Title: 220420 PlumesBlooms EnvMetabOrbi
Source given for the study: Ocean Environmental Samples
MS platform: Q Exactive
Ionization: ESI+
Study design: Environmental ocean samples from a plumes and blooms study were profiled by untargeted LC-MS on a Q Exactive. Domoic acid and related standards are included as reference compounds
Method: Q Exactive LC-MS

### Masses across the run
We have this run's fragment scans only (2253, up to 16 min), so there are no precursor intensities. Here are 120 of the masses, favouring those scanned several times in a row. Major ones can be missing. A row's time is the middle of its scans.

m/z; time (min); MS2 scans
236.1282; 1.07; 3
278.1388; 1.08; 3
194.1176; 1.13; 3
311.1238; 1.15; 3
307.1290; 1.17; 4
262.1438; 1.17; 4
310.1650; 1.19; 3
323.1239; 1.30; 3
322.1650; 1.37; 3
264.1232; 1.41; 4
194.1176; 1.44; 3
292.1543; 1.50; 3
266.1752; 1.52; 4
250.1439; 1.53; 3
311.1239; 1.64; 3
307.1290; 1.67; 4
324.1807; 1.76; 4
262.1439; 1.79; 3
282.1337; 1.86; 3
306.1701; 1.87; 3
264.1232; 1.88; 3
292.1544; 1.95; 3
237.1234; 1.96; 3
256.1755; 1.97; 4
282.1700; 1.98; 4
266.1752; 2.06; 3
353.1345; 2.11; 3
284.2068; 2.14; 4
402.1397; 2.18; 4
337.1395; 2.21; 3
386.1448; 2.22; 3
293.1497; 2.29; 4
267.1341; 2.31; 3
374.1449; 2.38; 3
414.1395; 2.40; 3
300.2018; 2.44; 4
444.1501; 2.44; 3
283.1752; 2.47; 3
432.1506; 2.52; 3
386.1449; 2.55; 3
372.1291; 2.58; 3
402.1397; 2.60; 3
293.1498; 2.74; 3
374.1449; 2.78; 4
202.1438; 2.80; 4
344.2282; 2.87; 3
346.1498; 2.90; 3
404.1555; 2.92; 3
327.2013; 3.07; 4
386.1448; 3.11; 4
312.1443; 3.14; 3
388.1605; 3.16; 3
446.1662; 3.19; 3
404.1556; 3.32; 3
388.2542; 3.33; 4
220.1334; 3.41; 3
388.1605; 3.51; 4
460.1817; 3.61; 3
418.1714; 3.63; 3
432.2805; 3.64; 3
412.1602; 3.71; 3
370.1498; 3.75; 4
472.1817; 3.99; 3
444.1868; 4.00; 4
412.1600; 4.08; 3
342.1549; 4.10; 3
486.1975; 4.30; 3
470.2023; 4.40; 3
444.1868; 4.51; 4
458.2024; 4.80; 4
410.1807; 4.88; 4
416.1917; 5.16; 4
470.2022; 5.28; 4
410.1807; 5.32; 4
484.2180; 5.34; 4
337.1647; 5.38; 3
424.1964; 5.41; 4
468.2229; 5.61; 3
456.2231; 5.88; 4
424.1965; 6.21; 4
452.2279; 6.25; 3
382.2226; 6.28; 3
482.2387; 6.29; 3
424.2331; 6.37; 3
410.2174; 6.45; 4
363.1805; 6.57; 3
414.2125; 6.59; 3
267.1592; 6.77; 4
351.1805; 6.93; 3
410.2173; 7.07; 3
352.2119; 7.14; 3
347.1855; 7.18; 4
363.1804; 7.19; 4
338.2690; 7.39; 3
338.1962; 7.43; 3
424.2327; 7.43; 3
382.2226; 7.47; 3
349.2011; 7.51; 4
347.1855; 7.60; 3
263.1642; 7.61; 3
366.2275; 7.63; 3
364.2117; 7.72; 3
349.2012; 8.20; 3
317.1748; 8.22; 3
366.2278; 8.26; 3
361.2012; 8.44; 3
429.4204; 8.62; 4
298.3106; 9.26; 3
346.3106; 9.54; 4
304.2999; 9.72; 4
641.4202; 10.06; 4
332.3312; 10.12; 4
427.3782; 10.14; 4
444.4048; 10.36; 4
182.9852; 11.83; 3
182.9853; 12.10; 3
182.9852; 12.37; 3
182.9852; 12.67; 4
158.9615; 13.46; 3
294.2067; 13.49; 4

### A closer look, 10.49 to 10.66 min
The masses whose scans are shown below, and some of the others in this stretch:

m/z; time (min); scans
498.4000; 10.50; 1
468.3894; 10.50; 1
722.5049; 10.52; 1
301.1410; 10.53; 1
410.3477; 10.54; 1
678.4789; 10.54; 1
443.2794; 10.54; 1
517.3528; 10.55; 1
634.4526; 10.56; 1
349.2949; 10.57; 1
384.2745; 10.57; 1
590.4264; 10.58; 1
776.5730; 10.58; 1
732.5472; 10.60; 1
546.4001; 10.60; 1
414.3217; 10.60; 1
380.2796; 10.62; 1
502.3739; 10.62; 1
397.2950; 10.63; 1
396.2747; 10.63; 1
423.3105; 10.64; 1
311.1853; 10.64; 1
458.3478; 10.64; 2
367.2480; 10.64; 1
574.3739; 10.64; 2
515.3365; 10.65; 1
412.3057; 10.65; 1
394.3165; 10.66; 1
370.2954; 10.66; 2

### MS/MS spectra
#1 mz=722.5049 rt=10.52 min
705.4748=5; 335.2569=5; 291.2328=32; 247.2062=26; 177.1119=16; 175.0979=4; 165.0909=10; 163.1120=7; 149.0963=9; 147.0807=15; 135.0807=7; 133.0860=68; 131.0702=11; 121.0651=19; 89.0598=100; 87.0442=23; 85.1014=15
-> [M+NH4]+ of C37H68O12; a weak lead is CCCCCCCCCc1ccc(OCCOCCOCCOCCOCCOCCOCCOCCOCCOCCOCCO)cc1 or something close to it. Class: Phenol ethers.
Peaks: 291.2328 C19H31O2+; 247.2062 C17H27O+; 177.1119 C8H17O4+; 165.0909 C10H13O2+; 163.1120 C11H15O+; 149.0963 C10H13O+; 147.0807 C10H11O+; 135.0807 C9H11O+; 133.0860 C6H13O3+; 131.0702 C6H11O3+; 121.0651 C8H9O+; 89.0598 C4H9O2+; 87.0442 C4H7O2+; 85.1014 C6H13+
Chance of each structure for C37H68O12 [M+NH4]+: CCCCCCCCCc1ccc(OCCOCCOCCOCCOCCOCCOCCOCCOCCOCCOCCO)cc1, p=37%; CCCCCCC(C)(C)c1ccc(OCCOCCOCCOCCOCCOCCOCCOCCOCCOCCOCCO)cc1, p=11%; CCC(C)CCC(CC)c1ccc(OCCOCCOCCOCCOCCOCCOCCOCCOCCOCCOCCO)cc1, p=6%; none of these, p=46%

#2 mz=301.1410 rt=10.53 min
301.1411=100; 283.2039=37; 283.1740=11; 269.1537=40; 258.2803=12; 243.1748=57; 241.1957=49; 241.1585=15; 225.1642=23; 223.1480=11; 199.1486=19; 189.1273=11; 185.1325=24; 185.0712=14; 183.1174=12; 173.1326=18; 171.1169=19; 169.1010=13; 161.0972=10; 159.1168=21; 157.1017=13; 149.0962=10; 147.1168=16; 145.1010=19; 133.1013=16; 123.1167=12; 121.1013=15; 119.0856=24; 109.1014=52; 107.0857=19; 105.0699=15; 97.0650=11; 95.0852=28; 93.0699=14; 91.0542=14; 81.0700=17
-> Ion formula probably C16H22NaO4+.
Peaks: 301.1411 C16H22NaO4+ precursor; 199.1486 C15H19+ (CH3NaO4 lost); 189.1273 C13H17O+ (C3H5NaO3 lost); 185.1325 C14H17+ (C2H5NaO4 lost); 183.1174 C14H15+; 173.1326 C13H17+ (C3H5NaO4 lost); 171.1169 C13H15+ (C3H7NaO4 lost); 169.1010 C13H13+; 161.0972 C11H13O+ (C5H9NaO3 lost); 159.1168 C12H15+ (C4H7NaO4 lost); 157.1017 C12H13+ (C4H9NaO4 lost); 149.0962 C10H13O+ (C6H9NaO3 lost); 147.1168 C11H15+ (C5H7NaO4 lost); 145.1010 C11H13+ (C5H9NaO4 lost); 133.1013 C10H13+ (C6H9NaO4 lost); 123.1167 C9H15+ (C7H7NaO4 lost); 121.1013 C9H13+ (C7H9NaO4 lost); 119.0856 C9H11+ (C7H11NaO4 lost); 109.1014 C8H13+ (C8H9NaO4 lost); 107.0857 C8H11+ (C8H11NaO4 lost); 105.0699 C8H9+ (C8H13NaO4 lost); 97.0650 C6H9O+; 95.0852 C7H11+; 93.0699 C7H9+; 91.0542 C7H7+; 81.0700 C6H9+

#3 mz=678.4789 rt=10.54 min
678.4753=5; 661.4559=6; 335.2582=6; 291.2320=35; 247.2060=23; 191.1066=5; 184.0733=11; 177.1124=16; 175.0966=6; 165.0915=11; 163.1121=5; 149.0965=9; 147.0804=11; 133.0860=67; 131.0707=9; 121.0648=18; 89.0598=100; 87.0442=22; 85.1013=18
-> [M+NH4]+ of C35H64O11; a weak lead is CCCCCCCCCc1ccc(OCCOCCOCCOCCOCCOCCOCCOCCOCCOCCO)cc1 or something close to it. Class: Phenol ethers.
Peaks: 678.4753 C35H68NO11+ precursor; 335.2582 C21H35O3+; 291.2320 C19H31O2+; 247.2060 C17H27O+; 191.1066 C12H15O2+; 177.1124 C8H17O4+; 175.0966 C8H15O4+; 165.0915 C10H13O2+; 163.1121 C11H15O+; 149.0965 C10H13O+; 147.0804 C10H11O+; 133.0860 C6H13O3+; 131.0707 C6H11O3+; 121.0648 C8H9O+; 89.0598 C4H9O2+; 87.0442 C4H7O2+; 85.1013 C6H13+
Chance of each structure for C35H64O11 [M+NH4]+: CCCCCCCCCc1ccc(OCCOCCOCCOCCOCCOCCOCCOCCOCCOCCO)cc1, p=18%; CCCCCCC(C)(C)c1ccc(OCCOCCOCCOCCOCCOCCOCCOCCOCCOCCO)cc1, p=14%; CC(C)CC(C)CC(C)c1ccc(OCCOCCOCCOCCOCCOCCOCCOCCOCCOCCO)cc1, p=6%; none of these, p=62%

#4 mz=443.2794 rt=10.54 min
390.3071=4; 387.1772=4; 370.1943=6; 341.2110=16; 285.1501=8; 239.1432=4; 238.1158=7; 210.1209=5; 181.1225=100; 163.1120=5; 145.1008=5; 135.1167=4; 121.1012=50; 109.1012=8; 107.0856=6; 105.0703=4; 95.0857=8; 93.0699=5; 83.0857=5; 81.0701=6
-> Composition C27H39O5+; not identified further.
Peaks: 341.2110 C22H29O3+ (C5H10O2 lost); 239.1432 C17H19O+; 181.1225 C11H17O2+; 163.1120 C11H15O+; 145.1008 C11H13+; 135.1167 C10H15+; 121.1012 C9H13+; 109.1012 C8H13+; 107.0856 C8H11+; 105.0703 C8H9+; 95.0857 C7H11+; 93.0699 C7H9+; 83.0857 C6H11+; 81.0701 C6H9+

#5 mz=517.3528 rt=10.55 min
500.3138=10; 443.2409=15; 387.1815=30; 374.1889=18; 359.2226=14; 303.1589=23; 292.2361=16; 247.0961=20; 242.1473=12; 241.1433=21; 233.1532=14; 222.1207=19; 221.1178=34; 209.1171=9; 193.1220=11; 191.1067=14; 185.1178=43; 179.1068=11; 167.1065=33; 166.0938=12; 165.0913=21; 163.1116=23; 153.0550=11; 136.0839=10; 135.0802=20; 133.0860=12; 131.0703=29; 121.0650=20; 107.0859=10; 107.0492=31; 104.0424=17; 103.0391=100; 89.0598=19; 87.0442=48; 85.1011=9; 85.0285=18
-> Ion formula probably C31H49O6+.
Peaks: 359.2226 C22H31O4+ (C9H18O2 lost); 303.1589 C18H23O4+; 247.0961 C14H15O4+; 241.1433 C13H21O4+; 233.1532 C15H21O2+; 221.1178 C13H17O3+; 209.1171 C12H17O3+; 193.1220 C12H17O2+; 191.1067 C12H15O2+; 185.1178 C10H17O3+; 179.1068 C11H15O2+; 167.1065 C10H15O2+; 165.0913 C10H13O2+; 163.1116 C11H15O+; 153.0550 C8H9O3+; 135.0802 C9H11O+; 131.0703 C6H11O3+; 121.0650 C8H9O+; 107.0859 C8H11+; 107.0492 C7H7O+; 103.0391 C4H7O3+; 87.0442 C4H7O2+; 85.1011 C6H13+; 85.0285 C4H5O2+

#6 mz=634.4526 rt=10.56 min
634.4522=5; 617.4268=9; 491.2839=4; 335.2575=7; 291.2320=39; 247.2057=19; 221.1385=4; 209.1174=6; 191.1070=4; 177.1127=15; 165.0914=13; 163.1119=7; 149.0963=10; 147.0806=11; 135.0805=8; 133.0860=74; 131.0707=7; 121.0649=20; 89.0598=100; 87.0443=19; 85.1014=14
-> [M+NH4]+, C33H60O10, CCCCCCCCCc1ccc(OCCOCCOCCOCCOCCOCCOCCOCCOCCO)cc1, Nonoxynol-9 [level 2]. Compound class: Benzenoids > Phenol ethers.
Peaks: 634.4522 C33H64NO10+ precursor; 617.4268 C33H61O10+ (NH3 lost); 491.2839 C24H43O10+ (*c1ccc(OCCOCCOCCOCCOCCOCCOCCOCCOCCO)cc1); 335.2575 C21H35O3+ (*CCOCCOCCOc1ccc(CCCCCCCCC)cc1); 291.2320 C19H31O2+ (*CCOCCOc1ccc(CCCCCCCCC)cc1); 247.2057 C17H27O+ (*CCOc1ccc(CCCCCCCCC)cc1); 221.1385 C10H21O5+ (*CCOCCOCCOCCOCCO); 209.1174 C12H17O3+; 191.1070 C12H15O2+; 177.1127 C8H17O4+ (*CCOCCOCCOCCO); 165.0914 C10H13O2+; 163.1119 C11H15O+; 149.0963 C10H13O+; 147.0806 C10H11O+; 135.0805 C9H11O+; 133.0860 C6H13O3+ (*CCOCCOCCO); 131.0707 C6H11O3+; 121.0649 C8H9O+; 89.0598 C4H9O2+ (*CCOCCO); 87.0443 C4H7O2+; 85.1014 C6H13+ (*CCCCCC)

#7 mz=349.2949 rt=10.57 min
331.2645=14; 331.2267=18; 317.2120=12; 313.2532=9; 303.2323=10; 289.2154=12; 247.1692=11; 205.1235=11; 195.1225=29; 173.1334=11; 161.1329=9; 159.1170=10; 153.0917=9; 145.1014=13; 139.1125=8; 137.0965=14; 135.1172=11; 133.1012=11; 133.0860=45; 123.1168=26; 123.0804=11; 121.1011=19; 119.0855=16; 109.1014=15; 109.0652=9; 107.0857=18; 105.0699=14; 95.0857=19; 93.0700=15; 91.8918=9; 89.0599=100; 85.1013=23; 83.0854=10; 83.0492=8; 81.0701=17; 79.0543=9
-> C19H41O5+; most likely C19H40O5 as [M+H]+. No structure assigned. Class: Organooxygen compounds.
Peaks: 195.1225 C8H19O5+ (C11H22 lost); 173.1334 C13H17+; 161.1329 C12H17+; 159.1170 C12H15+; 153.0917 C9H13O2+; 145.1014 C11H13+; 139.1125 C9H15O+; 137.0965 C9H13O+; 135.1172 C10H15+; 133.1012 C10H13+; 123.1168 C9H15+; 123.0804 C8H11O+; 121.1011 C9H13+; 119.0855 C9H11+; 109.1014 C8H13+; 109.0652 C7H9O+; 107.0857 C8H11+; 105.0699 C8H9+; 95.0857 C7H11+; 93.0700 C7H9+; 85.1013 C6H13+; 83.0854 C6H11+; 83.0492 C5H7O+; 81.0701 C6H9+; 79.0543 C6H7+
Chance of each structure for C19H40O5 [M+H]+: 2-[2-[2-(2-undecoxyethoxy)ethoxy]ethoxy]ethanol, CCCCCCCCCCCOCCOCCOCCOCCO, p=54%; 2-[2-[2-[2-(3-methyldecoxy)ethoxy]ethoxy]ethoxy]ethanol, CCCCCCCC(C)CCOCCOCCOCCOCCO, p=5%; none of these, p=41%

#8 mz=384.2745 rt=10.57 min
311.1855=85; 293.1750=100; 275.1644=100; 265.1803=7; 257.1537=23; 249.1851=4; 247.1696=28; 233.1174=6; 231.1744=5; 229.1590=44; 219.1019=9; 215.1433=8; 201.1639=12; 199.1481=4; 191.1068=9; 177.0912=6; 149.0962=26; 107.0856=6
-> C21H38NO5+; most likely C21H34O5 as [M+NH4]+. No structure assigned. Much of the strong signal is not assigned to this ion.

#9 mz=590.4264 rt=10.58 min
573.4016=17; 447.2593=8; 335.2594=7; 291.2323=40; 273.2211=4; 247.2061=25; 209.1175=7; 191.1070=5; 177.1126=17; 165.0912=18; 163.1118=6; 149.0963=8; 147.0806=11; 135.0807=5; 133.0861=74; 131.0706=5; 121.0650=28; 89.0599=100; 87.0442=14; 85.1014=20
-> [M+NH4]+ of C31H56O9; a weak lead is CCCCCCCCCc1ccc(OCCOCCOCCOCCOCCOCCOCCOCCO)cc1 or something close to it. Class: Phenol ethers.
Peaks: 573.4016 C31H57O9+ (NH3 lost); 447.2593 C22H39O9+ (C9H21N lost); 291.2323 C19H31O2+; 273.2211 C19H29O+; 247.2061 C17H27O+; 209.1175 C12H17O3+; 191.1070 C12H15O2+; 165.0912 C10H13O2+; 163.1118 C11H15O+; 149.0963 C10H13O+; 147.0806 C10H11O+; 135.0807 C9H11O+; 131.0706 C6H11O3+; 121.0650 C8H9O+; 87.0442 C4H7O2+; 85.1014 C6H13+
Chance of each structure for C31H56O9 [M+NH4]+: CCCCCCCCCc1ccc(OCCOCCOCCOCCOCCOCCOCCOCCO)cc1, p=30%; CCCCCCC(C)(C)c1ccc(OCCOCCOCCOCCOCCOCCOCCOCCO)cc1, p=20%; none of these, p=50%

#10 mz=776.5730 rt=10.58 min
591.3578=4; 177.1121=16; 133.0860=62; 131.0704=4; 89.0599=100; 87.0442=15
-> Ion formula probably C38H82NO14+. Class: Organooxygen compounds.
Peaks: 591.3578 C26H55O14+ (C12H27N lost); 177.1121 C8H17O4+; 133.0860 C6H13O3+; 131.0704 C6H11O3+; 89.0599 C4H9O2+; 87.0442 C4H7O2+
Chance of each structure for C38H78O14 [M+NH4]+: CCCCCCCCCCCCOCCOCCOCCOCCOCCOCCOCCOCCOCCOCCOCCOCCOCCO, p=42%; none of these, p=58%

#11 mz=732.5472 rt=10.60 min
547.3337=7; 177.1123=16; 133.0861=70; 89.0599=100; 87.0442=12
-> [M+NH4]+ of C36H74O13; a weak lead is CCCCCCCCCCCCOCCOCCOCCOCCOCCOCCOCCOCCOCCOCCOCCOCCO or something close to it. Class: Organooxygen compounds.
Peaks: 547.3337 C24H51O13+ (C12H27N lost); 177.1123 C8H17O4+; 133.0861 C6H13O3+; 89.0599 C4H9O2+; 87.0442 C4H7O2+

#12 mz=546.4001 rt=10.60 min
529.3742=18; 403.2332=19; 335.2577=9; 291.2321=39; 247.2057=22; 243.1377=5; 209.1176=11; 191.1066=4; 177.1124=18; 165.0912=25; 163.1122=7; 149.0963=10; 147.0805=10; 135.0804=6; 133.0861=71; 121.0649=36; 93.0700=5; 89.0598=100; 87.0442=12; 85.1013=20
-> [M+NH4]+ of C29H52O8; a weak lead is CCCCCCCCCc1ccc(OCCOCCOCCOCCOCCOCCOCCO)cc1 or something close to it. Class: Benzene and substituted derivatives.
Peaks: 529.3742 C29H53O8+ (NH3 lost); 403.2332 C20H35O8+ (C9H21N lost); 291.2321 C19H31O2+; 247.2057 C17H27O+; 243.1377 C16H19O2+; 209.1176 C12H17O3+; 191.1066 C12H15O2+; 165.0912 C10H13O2+; 163.1122 C11H15O+; 149.0963 C10H13O+; 147.0805 C10H11O+; 135.0804 C9H11O+; 121.0649 C8H9O+; 93.0700 C7H9+; 87.0442 C4H7O2+; 85.1013 C6H13+
Chance of each structure for C29H52O8 [M+NH4]+: CCCCCCCCCc1ccc(OCCOCCOCCOCCOCCOCCOCCO)cc1, p=22%; CCCCCCC(C)(C)c1ccc(OCCOCCOCCOCCOCCOCCOCCO)cc1, p=18%; none of these, p=60%

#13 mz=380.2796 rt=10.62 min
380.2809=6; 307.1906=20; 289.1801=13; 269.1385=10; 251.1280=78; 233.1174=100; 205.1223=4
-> C22H38NO4+; most likely C22H34O4 as [M+NH4]+. No structure assigned. Much of the strong signal is not assigned to this ion.

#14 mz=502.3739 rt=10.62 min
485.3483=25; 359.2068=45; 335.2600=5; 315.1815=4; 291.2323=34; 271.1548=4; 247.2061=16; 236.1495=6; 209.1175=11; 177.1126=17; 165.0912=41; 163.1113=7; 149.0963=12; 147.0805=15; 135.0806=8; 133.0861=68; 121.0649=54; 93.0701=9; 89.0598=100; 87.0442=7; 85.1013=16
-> C27H52NO7+; most likely C27H48O7 as [M+NH4]+. No structure assigned. Class: Benzene and substituted derivatives.
Peaks: 485.3483 C27H49O7+ (NH3 lost); 359.2068 C18H31O7+ (C9H21N lost); 271.1548 C14H23O5+; 247.2061 C17H27O+; 236.1495 C10H22NO5+; 209.1175 C12H17O3+; 165.0912 C10H13O2+; 163.1113 C11H15O+; 149.0963 C10H13O+; 147.0805 C10H11O+; 135.0806 C9H11O+; 121.0649 C8H9O+; 93.0701 C7H9+; 87.0442 C4H7O2+; 85.1013 C6H13+
Chance of each structure for C27H48O7 [M+NH4]+: CCCCCCC(C)(C)c1ccc(OCCOCCOCCOCCOCCOCCO)cc1, p=21%; CCCCCCCCCc1ccc(OCCOCCOCCOCCOCCOCCO)cc1, p=14%; none of these, p=65%

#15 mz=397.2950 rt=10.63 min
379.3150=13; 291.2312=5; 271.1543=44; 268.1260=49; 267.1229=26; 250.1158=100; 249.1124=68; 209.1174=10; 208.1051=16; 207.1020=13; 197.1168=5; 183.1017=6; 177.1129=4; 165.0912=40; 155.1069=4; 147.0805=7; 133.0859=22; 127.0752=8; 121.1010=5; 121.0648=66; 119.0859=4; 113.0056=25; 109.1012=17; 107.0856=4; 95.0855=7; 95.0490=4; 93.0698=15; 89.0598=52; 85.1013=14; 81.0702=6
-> C23H41O5+; most likely C23H40O5 as [M+H]+. No structure assigned. Much of the strong signal is not assigned to this ion.

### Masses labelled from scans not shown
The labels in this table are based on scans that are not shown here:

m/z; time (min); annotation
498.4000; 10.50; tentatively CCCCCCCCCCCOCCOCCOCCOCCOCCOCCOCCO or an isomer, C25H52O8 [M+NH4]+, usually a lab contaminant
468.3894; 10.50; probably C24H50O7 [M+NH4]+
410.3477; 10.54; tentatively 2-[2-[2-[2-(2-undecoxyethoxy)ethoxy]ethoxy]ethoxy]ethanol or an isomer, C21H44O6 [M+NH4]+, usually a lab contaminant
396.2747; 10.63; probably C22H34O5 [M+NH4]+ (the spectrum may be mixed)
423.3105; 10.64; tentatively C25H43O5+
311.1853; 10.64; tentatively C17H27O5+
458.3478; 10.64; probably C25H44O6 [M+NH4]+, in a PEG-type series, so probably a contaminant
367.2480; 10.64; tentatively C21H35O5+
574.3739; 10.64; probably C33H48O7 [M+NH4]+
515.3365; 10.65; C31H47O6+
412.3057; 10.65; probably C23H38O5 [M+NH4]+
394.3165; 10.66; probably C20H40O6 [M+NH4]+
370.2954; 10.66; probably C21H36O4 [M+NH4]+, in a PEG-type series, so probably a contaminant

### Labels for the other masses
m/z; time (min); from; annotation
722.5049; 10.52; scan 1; tentatively CCCCCCCCCc1ccc(OCCOCCOCCOCCOCCOCCOCCOCCOCCOCCOCCO)cc1 or an isomer, C37H68O12 [M+NH4]+, usually a lab contaminant
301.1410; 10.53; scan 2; tentatively C16H22NaO4+
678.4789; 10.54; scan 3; tentatively CCCCCCCCCc1ccc(OCCOCCOCCOCCOCCOCCOCCOCCOCCOCCO)cc1 or an isomer, C35H64O11 [M+NH4]+, usually a lab contaminant
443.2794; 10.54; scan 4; C27H39O5+
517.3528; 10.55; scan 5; tentatively C31H49O6+
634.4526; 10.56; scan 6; putatively Nonoxynol-9, C33H60O10 [M+NH4]+, usually a lab contaminant
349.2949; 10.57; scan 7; probably C19H40O5 [M+H]+
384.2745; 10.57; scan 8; probably C21H34O5 [M+NH4]+ (the spectrum may be mixed)
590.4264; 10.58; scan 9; tentatively CCCCCCCCCc1ccc(OCCOCCOCCOCCOCCOCCOCCOCCO)cc1 or an isomer, C31H56O9 [M+NH4]+, usually a lab contaminant
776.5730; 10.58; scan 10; tentatively C38H82NO14+
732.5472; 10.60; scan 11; tentatively CCCCCCCCCCCCOCCOCCOCCOCCOCCOCCOCCOCCOCCOCCOCCOCCO or an isomer, C36H74O13 [M+NH4]+, usually a lab contaminant
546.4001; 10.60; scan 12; tentatively CCCCCCCCCc1ccc(OCCOCCOCCOCCOCCOCCOCCO)cc1 or an isomer, C29H52O8 [M+NH4]+, usually a lab contaminant
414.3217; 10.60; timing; probably [M+NH4]+ of the molecule that gives 397.2950 (C23H40O5)
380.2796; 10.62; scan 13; probably C22H34O4 [M+NH4]+ (the spectrum may be mixed)
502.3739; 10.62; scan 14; probably C27H48O7 [M+NH4]+, in a PEG-type series, so probably a contaminant
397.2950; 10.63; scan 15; probably C23H40O5 [M+H]+ (the spectrum may be mixed)

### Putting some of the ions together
- At 10.63 min, 2 masses probably come from one molecule, C23H40O5: 397.2950 [M+H]+ and 414.3217 [M+NH4]+.